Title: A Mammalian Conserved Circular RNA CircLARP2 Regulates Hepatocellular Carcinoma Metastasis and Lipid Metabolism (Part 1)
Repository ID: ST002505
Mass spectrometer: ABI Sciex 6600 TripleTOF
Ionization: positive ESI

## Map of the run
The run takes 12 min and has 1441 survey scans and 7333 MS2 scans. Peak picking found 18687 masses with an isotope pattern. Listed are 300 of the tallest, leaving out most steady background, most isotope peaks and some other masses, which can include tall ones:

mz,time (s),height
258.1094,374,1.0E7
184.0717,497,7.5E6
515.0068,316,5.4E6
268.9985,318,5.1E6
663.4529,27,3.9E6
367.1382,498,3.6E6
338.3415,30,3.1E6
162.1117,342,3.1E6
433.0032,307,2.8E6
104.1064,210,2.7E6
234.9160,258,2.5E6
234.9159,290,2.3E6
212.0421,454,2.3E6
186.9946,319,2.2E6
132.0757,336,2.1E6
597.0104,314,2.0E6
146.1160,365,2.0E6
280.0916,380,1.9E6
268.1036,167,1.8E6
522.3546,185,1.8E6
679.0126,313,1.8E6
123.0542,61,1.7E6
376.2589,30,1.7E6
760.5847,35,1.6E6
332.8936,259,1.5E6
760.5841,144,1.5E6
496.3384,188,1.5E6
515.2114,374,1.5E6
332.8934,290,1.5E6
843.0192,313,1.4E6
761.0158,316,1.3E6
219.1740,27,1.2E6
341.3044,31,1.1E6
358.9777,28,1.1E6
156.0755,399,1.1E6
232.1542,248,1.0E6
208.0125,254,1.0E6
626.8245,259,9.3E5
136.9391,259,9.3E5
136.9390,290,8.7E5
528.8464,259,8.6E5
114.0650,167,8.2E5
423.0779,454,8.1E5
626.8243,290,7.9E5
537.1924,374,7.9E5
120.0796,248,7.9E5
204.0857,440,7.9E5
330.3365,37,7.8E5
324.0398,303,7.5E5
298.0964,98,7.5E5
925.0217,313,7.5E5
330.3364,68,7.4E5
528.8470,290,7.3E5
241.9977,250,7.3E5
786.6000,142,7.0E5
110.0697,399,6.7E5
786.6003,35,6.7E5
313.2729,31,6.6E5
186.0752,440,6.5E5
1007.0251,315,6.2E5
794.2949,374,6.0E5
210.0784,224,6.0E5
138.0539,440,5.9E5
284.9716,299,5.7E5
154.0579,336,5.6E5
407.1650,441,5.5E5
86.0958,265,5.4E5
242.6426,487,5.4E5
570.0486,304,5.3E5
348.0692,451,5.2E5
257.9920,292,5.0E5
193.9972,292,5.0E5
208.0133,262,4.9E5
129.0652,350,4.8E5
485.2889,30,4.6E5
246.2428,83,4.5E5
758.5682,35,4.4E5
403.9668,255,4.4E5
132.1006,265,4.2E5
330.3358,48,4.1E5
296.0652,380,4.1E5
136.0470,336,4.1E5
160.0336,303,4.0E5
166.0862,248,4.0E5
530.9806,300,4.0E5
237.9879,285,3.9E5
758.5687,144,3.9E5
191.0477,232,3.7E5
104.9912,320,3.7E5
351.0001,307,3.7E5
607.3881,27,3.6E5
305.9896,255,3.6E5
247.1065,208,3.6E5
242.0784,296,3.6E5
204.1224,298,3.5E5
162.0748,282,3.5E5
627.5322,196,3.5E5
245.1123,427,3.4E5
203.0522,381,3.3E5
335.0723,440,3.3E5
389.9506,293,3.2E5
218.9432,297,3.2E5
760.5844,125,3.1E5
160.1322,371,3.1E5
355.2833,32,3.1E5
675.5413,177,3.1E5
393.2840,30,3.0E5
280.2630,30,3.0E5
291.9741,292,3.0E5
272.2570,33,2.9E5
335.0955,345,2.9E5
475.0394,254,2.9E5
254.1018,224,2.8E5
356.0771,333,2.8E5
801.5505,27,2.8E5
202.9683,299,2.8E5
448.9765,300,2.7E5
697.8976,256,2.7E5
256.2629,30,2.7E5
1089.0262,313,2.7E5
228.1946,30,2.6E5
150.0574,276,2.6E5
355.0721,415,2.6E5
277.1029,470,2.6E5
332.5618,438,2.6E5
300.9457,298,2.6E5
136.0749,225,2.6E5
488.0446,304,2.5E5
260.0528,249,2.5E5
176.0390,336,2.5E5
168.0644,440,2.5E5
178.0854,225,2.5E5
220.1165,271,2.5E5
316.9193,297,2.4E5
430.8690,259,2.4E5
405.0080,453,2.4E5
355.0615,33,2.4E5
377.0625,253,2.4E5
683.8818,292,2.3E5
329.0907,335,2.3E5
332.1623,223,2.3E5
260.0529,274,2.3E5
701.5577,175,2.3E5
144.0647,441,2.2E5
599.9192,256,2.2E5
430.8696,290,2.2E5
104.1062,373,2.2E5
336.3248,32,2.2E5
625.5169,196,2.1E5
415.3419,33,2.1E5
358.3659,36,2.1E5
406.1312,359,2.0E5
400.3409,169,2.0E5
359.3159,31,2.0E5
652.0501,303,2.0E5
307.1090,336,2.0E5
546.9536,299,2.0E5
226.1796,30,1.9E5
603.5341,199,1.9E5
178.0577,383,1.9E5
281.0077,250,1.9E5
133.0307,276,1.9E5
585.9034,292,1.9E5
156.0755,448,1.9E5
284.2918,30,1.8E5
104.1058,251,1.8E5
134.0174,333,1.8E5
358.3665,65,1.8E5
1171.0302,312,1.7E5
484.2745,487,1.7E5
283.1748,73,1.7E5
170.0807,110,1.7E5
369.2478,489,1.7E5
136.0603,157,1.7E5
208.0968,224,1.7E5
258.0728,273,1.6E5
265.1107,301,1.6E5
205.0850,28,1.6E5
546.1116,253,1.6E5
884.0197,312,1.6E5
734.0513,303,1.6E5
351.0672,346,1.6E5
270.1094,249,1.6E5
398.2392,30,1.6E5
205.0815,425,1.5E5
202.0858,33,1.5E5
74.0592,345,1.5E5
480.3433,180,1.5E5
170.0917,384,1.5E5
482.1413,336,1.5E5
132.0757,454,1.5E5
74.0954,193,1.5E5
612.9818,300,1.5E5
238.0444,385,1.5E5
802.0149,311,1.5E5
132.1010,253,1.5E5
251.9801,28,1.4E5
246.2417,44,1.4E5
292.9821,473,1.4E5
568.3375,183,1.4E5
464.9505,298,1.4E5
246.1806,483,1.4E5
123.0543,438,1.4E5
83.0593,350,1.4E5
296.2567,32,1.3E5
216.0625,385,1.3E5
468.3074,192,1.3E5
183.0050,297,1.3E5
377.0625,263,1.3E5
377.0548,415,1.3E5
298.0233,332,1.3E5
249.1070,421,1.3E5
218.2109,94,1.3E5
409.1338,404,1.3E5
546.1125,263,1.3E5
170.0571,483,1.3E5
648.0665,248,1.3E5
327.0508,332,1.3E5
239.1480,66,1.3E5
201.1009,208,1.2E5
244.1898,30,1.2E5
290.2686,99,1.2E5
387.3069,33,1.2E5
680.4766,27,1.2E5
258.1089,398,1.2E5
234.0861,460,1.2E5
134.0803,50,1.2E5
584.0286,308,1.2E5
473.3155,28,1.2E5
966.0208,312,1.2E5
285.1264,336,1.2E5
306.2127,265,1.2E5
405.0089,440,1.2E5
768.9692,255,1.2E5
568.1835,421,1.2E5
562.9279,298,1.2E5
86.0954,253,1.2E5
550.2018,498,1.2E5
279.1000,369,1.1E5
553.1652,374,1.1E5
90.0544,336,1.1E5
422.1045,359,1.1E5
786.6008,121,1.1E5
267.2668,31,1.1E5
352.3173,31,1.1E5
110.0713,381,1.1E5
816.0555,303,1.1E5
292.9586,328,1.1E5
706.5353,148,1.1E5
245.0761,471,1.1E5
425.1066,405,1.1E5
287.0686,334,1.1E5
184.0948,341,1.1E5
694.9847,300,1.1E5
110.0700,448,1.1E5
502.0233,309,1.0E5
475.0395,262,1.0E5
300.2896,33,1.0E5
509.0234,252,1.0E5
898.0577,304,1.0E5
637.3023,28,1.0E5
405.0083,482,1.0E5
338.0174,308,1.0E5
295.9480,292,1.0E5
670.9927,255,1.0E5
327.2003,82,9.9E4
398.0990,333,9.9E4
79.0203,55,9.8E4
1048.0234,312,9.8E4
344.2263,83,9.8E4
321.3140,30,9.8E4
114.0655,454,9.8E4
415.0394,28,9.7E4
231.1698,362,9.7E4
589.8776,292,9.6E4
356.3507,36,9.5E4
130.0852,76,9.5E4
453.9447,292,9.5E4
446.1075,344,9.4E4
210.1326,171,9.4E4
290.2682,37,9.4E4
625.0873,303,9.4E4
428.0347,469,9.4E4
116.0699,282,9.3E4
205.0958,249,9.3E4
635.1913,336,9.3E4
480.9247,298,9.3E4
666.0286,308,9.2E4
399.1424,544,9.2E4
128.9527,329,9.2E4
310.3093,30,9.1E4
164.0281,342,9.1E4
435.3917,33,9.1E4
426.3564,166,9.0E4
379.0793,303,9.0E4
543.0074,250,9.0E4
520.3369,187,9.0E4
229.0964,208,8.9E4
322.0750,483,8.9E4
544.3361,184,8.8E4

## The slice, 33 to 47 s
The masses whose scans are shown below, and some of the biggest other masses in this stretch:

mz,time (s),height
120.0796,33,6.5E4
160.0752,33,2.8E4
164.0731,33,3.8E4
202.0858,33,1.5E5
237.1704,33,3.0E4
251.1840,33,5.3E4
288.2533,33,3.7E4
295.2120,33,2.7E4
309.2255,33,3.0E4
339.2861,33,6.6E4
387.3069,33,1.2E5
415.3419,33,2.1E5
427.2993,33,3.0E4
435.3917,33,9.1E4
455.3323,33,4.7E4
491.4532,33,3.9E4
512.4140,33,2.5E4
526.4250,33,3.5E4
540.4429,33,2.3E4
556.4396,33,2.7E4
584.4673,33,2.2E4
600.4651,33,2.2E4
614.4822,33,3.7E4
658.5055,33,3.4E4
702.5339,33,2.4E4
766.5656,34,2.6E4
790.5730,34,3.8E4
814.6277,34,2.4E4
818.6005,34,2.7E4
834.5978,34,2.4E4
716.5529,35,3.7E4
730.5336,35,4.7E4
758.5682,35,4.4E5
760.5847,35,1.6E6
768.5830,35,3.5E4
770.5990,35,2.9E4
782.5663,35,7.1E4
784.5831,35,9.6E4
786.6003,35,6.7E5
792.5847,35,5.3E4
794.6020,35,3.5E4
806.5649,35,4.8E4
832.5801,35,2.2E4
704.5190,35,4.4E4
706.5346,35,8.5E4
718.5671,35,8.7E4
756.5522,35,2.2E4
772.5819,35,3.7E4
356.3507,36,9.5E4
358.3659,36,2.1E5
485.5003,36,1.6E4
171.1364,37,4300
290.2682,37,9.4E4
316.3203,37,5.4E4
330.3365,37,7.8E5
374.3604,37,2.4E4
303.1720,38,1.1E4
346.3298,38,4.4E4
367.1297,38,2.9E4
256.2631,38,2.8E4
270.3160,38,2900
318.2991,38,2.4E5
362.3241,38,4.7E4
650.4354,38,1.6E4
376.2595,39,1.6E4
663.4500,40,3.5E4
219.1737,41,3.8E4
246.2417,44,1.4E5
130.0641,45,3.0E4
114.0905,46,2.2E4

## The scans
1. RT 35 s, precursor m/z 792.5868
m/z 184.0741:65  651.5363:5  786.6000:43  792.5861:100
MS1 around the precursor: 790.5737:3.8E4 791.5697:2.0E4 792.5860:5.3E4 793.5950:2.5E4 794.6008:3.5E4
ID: [M+H]+ of PC O-38:6, C46H82NO7P (rule-based lipid annotation). Sum composition; the individual chains are not resolved.

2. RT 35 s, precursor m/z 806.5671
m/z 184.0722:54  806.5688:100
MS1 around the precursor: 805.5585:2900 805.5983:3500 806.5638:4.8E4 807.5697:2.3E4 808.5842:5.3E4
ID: Likely formula C46H80NO8P ([M+H]+, ion C46H81NO8P+). (p = 0.81). Likely class: Glycerophospholipids.
Peak formulas, by exact mass: m/z 184.0722 C5H15NO4P+; m/z 806.5688 C46H81NO8P+ precursor

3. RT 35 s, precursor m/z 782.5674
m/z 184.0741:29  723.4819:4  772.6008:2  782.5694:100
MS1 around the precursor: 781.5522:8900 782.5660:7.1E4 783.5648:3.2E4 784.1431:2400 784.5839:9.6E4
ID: Best ion formula, uncertain: C44H81NO8P+. (p = 0.61)

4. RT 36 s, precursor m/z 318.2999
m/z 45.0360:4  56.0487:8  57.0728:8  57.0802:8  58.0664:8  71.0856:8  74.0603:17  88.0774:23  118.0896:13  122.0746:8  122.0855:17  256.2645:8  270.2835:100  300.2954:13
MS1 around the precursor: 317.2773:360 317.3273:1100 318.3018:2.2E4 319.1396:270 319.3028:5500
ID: By mass alone: 74.0603 C3H8NO+, 71.0856 C5H11+, 58.0664 C3H8N+, 56.0487 C3H6N+. Formula: undetermined. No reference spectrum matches.

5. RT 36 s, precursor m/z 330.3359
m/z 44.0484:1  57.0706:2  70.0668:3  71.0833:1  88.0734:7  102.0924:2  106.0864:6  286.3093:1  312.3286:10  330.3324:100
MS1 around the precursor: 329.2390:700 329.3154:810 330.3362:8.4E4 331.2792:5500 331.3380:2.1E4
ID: By mass alone: 106.0864 C4H12NO2+, 102.0924 C5H12NO+, 57.0706 C4H9+, 44.0484 C2H6N+. Formula: undetermined. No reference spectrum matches.

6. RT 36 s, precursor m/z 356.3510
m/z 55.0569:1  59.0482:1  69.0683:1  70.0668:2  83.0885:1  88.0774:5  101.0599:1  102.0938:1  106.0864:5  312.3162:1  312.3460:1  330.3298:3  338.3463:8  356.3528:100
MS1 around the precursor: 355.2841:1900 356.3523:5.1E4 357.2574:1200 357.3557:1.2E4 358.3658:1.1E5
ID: Best ion formula, uncertain: C22H46NO2+. This ion alone may not settle the call.

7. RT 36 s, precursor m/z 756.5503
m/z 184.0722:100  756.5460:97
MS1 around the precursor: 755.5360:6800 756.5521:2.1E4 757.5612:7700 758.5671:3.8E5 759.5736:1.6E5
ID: [M+H]+ of PC 34:3, C42H78NO8P (rule-based lipid annotation).
Peak formulas, by exact mass: m/z 184.0722 C5H15NO4P+; m/z 756.5460 C42H79NO8P+ precursor

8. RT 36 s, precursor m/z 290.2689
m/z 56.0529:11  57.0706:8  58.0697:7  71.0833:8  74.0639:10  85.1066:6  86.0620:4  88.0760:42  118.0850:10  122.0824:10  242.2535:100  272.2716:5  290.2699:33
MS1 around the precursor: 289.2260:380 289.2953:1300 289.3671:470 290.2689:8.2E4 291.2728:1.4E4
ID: Composition C16H36NO3+; not identified further. This scan alone may not settle the call. Much of the strong signal is not assigned to this ion.

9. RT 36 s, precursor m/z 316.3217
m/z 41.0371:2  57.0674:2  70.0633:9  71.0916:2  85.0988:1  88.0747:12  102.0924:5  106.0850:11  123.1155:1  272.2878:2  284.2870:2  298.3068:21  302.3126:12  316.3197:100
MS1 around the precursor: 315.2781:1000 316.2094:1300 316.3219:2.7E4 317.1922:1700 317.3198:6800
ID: Composition C19H42NO2+; not identified further. This scan alone may not settle the call.

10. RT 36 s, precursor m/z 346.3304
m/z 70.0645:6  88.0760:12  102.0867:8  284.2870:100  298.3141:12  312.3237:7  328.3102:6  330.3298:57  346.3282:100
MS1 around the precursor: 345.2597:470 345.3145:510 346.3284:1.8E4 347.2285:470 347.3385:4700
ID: Composition C20H44NO3+; not identified further. This scan alone may not settle the call. Much of the strong signal is not assigned to this ion.

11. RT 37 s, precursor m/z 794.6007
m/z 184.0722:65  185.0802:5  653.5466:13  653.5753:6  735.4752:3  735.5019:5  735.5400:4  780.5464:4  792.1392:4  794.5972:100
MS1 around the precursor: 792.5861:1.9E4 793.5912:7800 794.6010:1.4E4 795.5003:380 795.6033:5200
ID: Best ion formula, uncertain: C46H85NO7P+. (p = 0.83).
Peak formulas, by exact mass: m/z 184.0722 C5H15NO4P+; m/z 185.0802 C9H13O4+; m/z 794.5972 C46H85NO7P+ precursor

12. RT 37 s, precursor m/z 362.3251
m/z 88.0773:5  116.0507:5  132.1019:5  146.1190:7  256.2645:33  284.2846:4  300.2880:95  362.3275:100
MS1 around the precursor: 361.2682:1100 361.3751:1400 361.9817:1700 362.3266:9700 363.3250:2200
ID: [M+H]+ of C20H43NO4; a weak lead is CCCCCCCCCCCCN(CCOCCO)CCOCCO or something close to it. (p = 0.52). Likely class: Organonitrogen compounds.
Structure candidates for C20H43NO4 [M+H]+, most likely first: CCCCCCCCCCCCN(CCOCCO)CCOCCO (36%); not listed (64%)
Peak formulas, by exact mass: m/z 132.1019 C6H14NO2+; m/z 256.2645 C16H34NO+; m/z 300.2880 C18H38NO2+ (loss of C2H6O2); m/z 362.3275 C20H44NO4+ precursor

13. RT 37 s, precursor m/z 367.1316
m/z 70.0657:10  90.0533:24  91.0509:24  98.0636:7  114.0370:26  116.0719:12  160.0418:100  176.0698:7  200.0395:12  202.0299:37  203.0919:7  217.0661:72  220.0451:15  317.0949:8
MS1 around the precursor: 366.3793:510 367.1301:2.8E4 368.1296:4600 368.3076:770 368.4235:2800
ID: [M+H]+ of C17H22N2O5S; a weak lead is COC(=O)C(NC(=O)Cc1ccccc1)C1NC(C(=O)O)C(C)(C)S1 or something close to it. (p = 0.51).
Structure candidates for C17H22N2O5S [M+H]+, most likely first: COC(=O)C(NC(=O)Cc1ccccc1)C1NC(C(=O)O)C(C)(C)S1 (34%); not listed (66%)
Peak formulas, by exact mass: m/z 70.0657 C4H8N+; m/z 91.0509 C2H7N2O2+; m/z 114.0370 C5H8NS+; m/z 116.0719 C5H10NO2+; m/z 160.0418 C6H10NO2S+; m/z 176.0698 C10H10NO2+; m/z 203.0919 C9H15O5+; m/z 317.0949 C16H17N2O3S+

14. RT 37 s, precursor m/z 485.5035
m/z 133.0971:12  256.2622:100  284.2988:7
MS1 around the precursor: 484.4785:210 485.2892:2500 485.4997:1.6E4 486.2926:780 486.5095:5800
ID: Formula candidates: C30H65N2O2+, score 0.76. If right, neutral C30H64N2O2, [M+H]+. If C30H65N2O2+: fragments: 256.2622 C16H34NO+, 133.0971 C5H13N2O2+. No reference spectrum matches.

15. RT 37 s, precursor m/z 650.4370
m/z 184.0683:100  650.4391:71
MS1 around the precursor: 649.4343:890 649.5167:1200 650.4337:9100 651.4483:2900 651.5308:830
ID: Best ion formula, uncertain: C33H65NO9P+. Much of the strong signal is not assigned to this ion.

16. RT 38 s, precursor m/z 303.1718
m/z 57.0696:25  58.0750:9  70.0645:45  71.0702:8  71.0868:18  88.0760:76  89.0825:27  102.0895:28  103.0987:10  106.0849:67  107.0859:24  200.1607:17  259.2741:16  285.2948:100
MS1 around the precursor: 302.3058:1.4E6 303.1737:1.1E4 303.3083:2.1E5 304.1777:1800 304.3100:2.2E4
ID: By mass alone: 106.0849 C4H12NO2+, 103.0987 C3H11N4+, 88.0760 C4H10NO+, 71.0868 C5H11+, 70.0645 C4H8N+, 57.0696 C4H9+. Often a marker: 70.0645 (proline immonium); isomers are possible. Formula: undetermined. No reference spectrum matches. The spectrum may be mixed.

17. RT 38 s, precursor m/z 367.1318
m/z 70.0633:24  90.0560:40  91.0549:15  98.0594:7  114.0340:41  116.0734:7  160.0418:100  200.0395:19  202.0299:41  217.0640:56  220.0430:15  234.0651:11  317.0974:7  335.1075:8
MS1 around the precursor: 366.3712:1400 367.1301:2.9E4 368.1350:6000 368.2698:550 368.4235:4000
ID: [M+H]+ of C17H22N2O5S; a weak lead is COC(=O)C(NC(=O)Cc1ccccc1)C1NC(C(=O)O)C(C)(C)S1 or something close to it. (p = 0.51).
Structure candidates for C17H22N2O5S [M+H]+, most likely first: COC(=O)C(NC(=O)Cc1ccccc1)C1NC(C(=O)O)C(C)(C)S1 (34%); not listed (66%)
Peak formulas, by exact mass: m/z 90.0560 C3H8NO2+; m/z 91.0549 C7H7+; m/z 98.0594 C5H8NO+; m/z 160.0418 C6H10NO2S+; m/z 220.0430 C11H10NO2S+; m/z 317.0974 C16H17N2O3S+; m/z 335.1075 C16H19N2O4S+ (loss of CH4O)

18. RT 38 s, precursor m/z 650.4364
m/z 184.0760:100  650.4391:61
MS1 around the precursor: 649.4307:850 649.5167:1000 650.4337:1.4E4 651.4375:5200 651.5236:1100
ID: Composition C33H65NO9P+; not identified further. (p = 1.00). Likely class: Glycerophospholipids.
Peak formulas, by exact mass: m/z 184.0760 C12H10NO+; m/z 650.4391 C33H65NO9P+ precursor

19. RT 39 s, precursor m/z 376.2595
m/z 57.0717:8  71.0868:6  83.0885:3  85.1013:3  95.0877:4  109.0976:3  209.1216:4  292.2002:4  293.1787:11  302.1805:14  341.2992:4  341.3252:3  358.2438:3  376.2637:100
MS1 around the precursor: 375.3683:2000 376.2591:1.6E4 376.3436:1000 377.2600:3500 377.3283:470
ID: By mass alone: 85.1013 C6H13+, 71.0868 C5H11+. Formula: undetermined. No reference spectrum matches.

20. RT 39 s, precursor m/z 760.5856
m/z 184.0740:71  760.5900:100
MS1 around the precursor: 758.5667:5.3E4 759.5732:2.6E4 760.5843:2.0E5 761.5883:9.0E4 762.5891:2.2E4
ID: Likely formula C42H82NO8P ([M+H]+, ion C42H83NO8P+). (p = 0.75) Likely class: Glycerophospholipids. This scan alone may not settle the call.

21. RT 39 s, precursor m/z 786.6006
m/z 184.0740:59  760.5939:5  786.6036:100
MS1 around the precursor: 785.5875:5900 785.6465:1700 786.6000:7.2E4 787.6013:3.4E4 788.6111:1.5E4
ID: Composition C44H85NO8P+; not identified further. (p = 0.96) Likely class: Glycerophospholipids. This scan alone may not settle the call.

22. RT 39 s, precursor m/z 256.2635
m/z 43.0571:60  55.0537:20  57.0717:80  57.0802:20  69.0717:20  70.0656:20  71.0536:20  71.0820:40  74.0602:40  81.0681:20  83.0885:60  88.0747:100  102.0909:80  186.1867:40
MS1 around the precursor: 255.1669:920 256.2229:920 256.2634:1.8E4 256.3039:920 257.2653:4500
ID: By mass alone: 88.0747 C4H10NO+, 74.0602 C3H8NO+, 70.0656 C4H8N+, 55.0537 C4H7+. Often a marker: 70.0656 (proline immonium); isomers are possible. Formula: undetermined. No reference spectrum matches.

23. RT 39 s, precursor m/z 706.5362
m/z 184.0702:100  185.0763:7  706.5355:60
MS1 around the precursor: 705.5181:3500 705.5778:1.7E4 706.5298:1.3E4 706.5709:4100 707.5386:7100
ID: Best ion formula, uncertain: C38H77NO8P+. This scan alone may not settle the call.

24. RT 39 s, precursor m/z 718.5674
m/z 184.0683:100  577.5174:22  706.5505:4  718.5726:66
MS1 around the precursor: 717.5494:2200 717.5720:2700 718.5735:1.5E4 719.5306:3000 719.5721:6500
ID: Best ion formula, uncertain: C40H79NO7P+. What was isolated is the M+2 isotope of that ion.

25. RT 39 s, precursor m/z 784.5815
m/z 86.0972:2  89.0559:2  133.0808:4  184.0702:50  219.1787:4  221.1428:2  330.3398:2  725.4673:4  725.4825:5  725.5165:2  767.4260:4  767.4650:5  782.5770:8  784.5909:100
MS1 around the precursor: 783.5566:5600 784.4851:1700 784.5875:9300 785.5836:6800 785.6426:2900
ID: Best ion formula, uncertain: C44H83NO8P+.

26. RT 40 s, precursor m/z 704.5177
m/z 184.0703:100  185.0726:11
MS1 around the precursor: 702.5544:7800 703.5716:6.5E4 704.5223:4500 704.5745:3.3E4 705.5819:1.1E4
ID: Composition C38H75NO8P+; not identified further. This scan alone may not settle the call. The spectrum may be mixed.

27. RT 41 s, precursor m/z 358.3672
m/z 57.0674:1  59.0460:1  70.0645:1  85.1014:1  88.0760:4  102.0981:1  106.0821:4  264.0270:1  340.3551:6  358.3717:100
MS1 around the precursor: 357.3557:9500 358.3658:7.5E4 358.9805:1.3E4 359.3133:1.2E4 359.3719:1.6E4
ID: Mass differences fit H2O to 340.3551. By mass alone: 88.0760 C4H10NO+, 85.1014 C6H13+, 70.0645 C4H8N+. Often a marker: 70.0645 (proline immonium); isomers are possible. Formula: undetermined. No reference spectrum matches.

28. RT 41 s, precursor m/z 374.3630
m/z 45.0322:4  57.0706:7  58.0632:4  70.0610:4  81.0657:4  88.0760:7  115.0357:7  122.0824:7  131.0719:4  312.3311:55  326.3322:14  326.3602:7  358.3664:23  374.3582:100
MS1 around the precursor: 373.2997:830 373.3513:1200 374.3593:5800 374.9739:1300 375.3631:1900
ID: Mass differences fit CH4S to 326.3602. By mass alone: 88.0760 C4H10NO+, 57.0706 C4H9+, 45.0322 C2H5O+. Formula: undetermined. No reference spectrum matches.

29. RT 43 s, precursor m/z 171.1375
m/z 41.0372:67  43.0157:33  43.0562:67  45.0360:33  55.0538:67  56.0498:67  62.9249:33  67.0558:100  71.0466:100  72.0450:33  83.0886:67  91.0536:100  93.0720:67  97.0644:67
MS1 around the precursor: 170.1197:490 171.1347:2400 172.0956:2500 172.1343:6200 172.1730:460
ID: Best ion formula, uncertain: C10H19O2+. Much of the strong signal is not assigned to this ion.

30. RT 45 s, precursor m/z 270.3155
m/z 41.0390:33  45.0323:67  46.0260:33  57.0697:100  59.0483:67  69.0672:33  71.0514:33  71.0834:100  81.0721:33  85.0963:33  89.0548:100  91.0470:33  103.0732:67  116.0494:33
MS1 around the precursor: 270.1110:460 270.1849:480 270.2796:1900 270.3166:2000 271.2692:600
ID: Best ion formula, uncertain: C18H40N+. This scan alone may not settle the call. Much of the strong signal is not assigned to this ion. The spectrum may be mixed.

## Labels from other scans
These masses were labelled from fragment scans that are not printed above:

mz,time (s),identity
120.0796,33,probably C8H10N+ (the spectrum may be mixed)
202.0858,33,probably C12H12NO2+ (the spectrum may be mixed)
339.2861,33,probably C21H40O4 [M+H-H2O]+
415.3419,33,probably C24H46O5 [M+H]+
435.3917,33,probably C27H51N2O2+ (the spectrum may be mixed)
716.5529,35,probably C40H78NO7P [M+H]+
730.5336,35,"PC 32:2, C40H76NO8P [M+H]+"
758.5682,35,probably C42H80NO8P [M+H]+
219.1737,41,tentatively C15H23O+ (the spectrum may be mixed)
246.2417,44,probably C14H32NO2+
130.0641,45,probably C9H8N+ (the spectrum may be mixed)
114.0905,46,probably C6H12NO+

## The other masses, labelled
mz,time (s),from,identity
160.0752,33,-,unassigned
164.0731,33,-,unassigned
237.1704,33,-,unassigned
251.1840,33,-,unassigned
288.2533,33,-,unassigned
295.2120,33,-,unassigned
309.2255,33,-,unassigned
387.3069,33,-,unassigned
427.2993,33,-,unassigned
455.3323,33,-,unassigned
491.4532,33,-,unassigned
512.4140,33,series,"likely an ethoxylated polymer, one of a series with steps of C2H4O"
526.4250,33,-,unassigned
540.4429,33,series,"likely an ethoxylated polymer, one of a series with steps of C2H4O"
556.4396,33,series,"likely an ethoxylated polymer, one of a series with steps of C2H4O"
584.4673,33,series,"likely an ethoxylated polymer, one of a series with steps of C2H4O"
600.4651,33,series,"likely an ethoxylated polymer, one of a series with steps of C2H4O"
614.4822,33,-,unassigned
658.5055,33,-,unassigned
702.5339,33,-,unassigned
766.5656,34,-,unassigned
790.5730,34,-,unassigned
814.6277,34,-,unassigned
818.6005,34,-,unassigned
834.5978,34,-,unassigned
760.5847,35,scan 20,probably C42H82NO8P [M+H]+
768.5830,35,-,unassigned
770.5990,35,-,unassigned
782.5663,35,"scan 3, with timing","tentatively C44H81NO8P+, though it may just be [M+Na]+ of the molecule that gives 760.5847 (C42H82NO8P)"
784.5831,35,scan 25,tentatively C44H83NO8P+
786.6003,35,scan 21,probably C44H85NO8P+
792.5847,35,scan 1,"PC O-38:6, C46H82NO7P [M+H]+"
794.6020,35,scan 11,tentatively C46H85NO7P+
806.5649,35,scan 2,probably C46H80NO8P [M+H]+
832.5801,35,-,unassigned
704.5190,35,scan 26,probably C38H75NO8P+ (the spectrum may be mixed)
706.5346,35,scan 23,tentatively C38H77NO8P+
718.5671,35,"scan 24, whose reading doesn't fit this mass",unassigned
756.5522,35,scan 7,"PC 34:3, C42H78NO8P [M+H]+"
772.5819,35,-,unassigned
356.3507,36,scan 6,tentatively C22H46NO2+
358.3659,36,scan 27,unassigned
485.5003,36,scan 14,unassigned
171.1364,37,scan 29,tentatively C10H19O2+ (the spectrum may be mixed)
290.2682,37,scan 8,probably C16H36NO3+ (the spectrum may be mixed)
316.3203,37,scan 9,probably C19H42NO2+
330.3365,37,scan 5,unassigned
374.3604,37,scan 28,unassigned
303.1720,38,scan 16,unassigned
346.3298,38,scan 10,probably C20H44NO3+ (the spectrum may be mixed)
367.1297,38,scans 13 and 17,"tentatively COC(=O)C(NC(=O)Cc1ccccc1)C1NC(C(=O)O)C(C)(C)S1 or an isomer, C17H22N2O5S [M+H]+"
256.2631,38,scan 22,unassigned
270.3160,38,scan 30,tentatively C18H40N+ (the spectrum may be mixed)
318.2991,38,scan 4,unassigned
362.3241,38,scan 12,"tentatively CCCCCCCCCCCCN(CCOCCO)CCOCCO or an isomer, C20H43NO4 [M+H]+, usually a lab contaminant"
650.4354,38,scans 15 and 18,tentatively C33H65NO9P+ (the spectrum may be mixed)
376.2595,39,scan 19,unassigned
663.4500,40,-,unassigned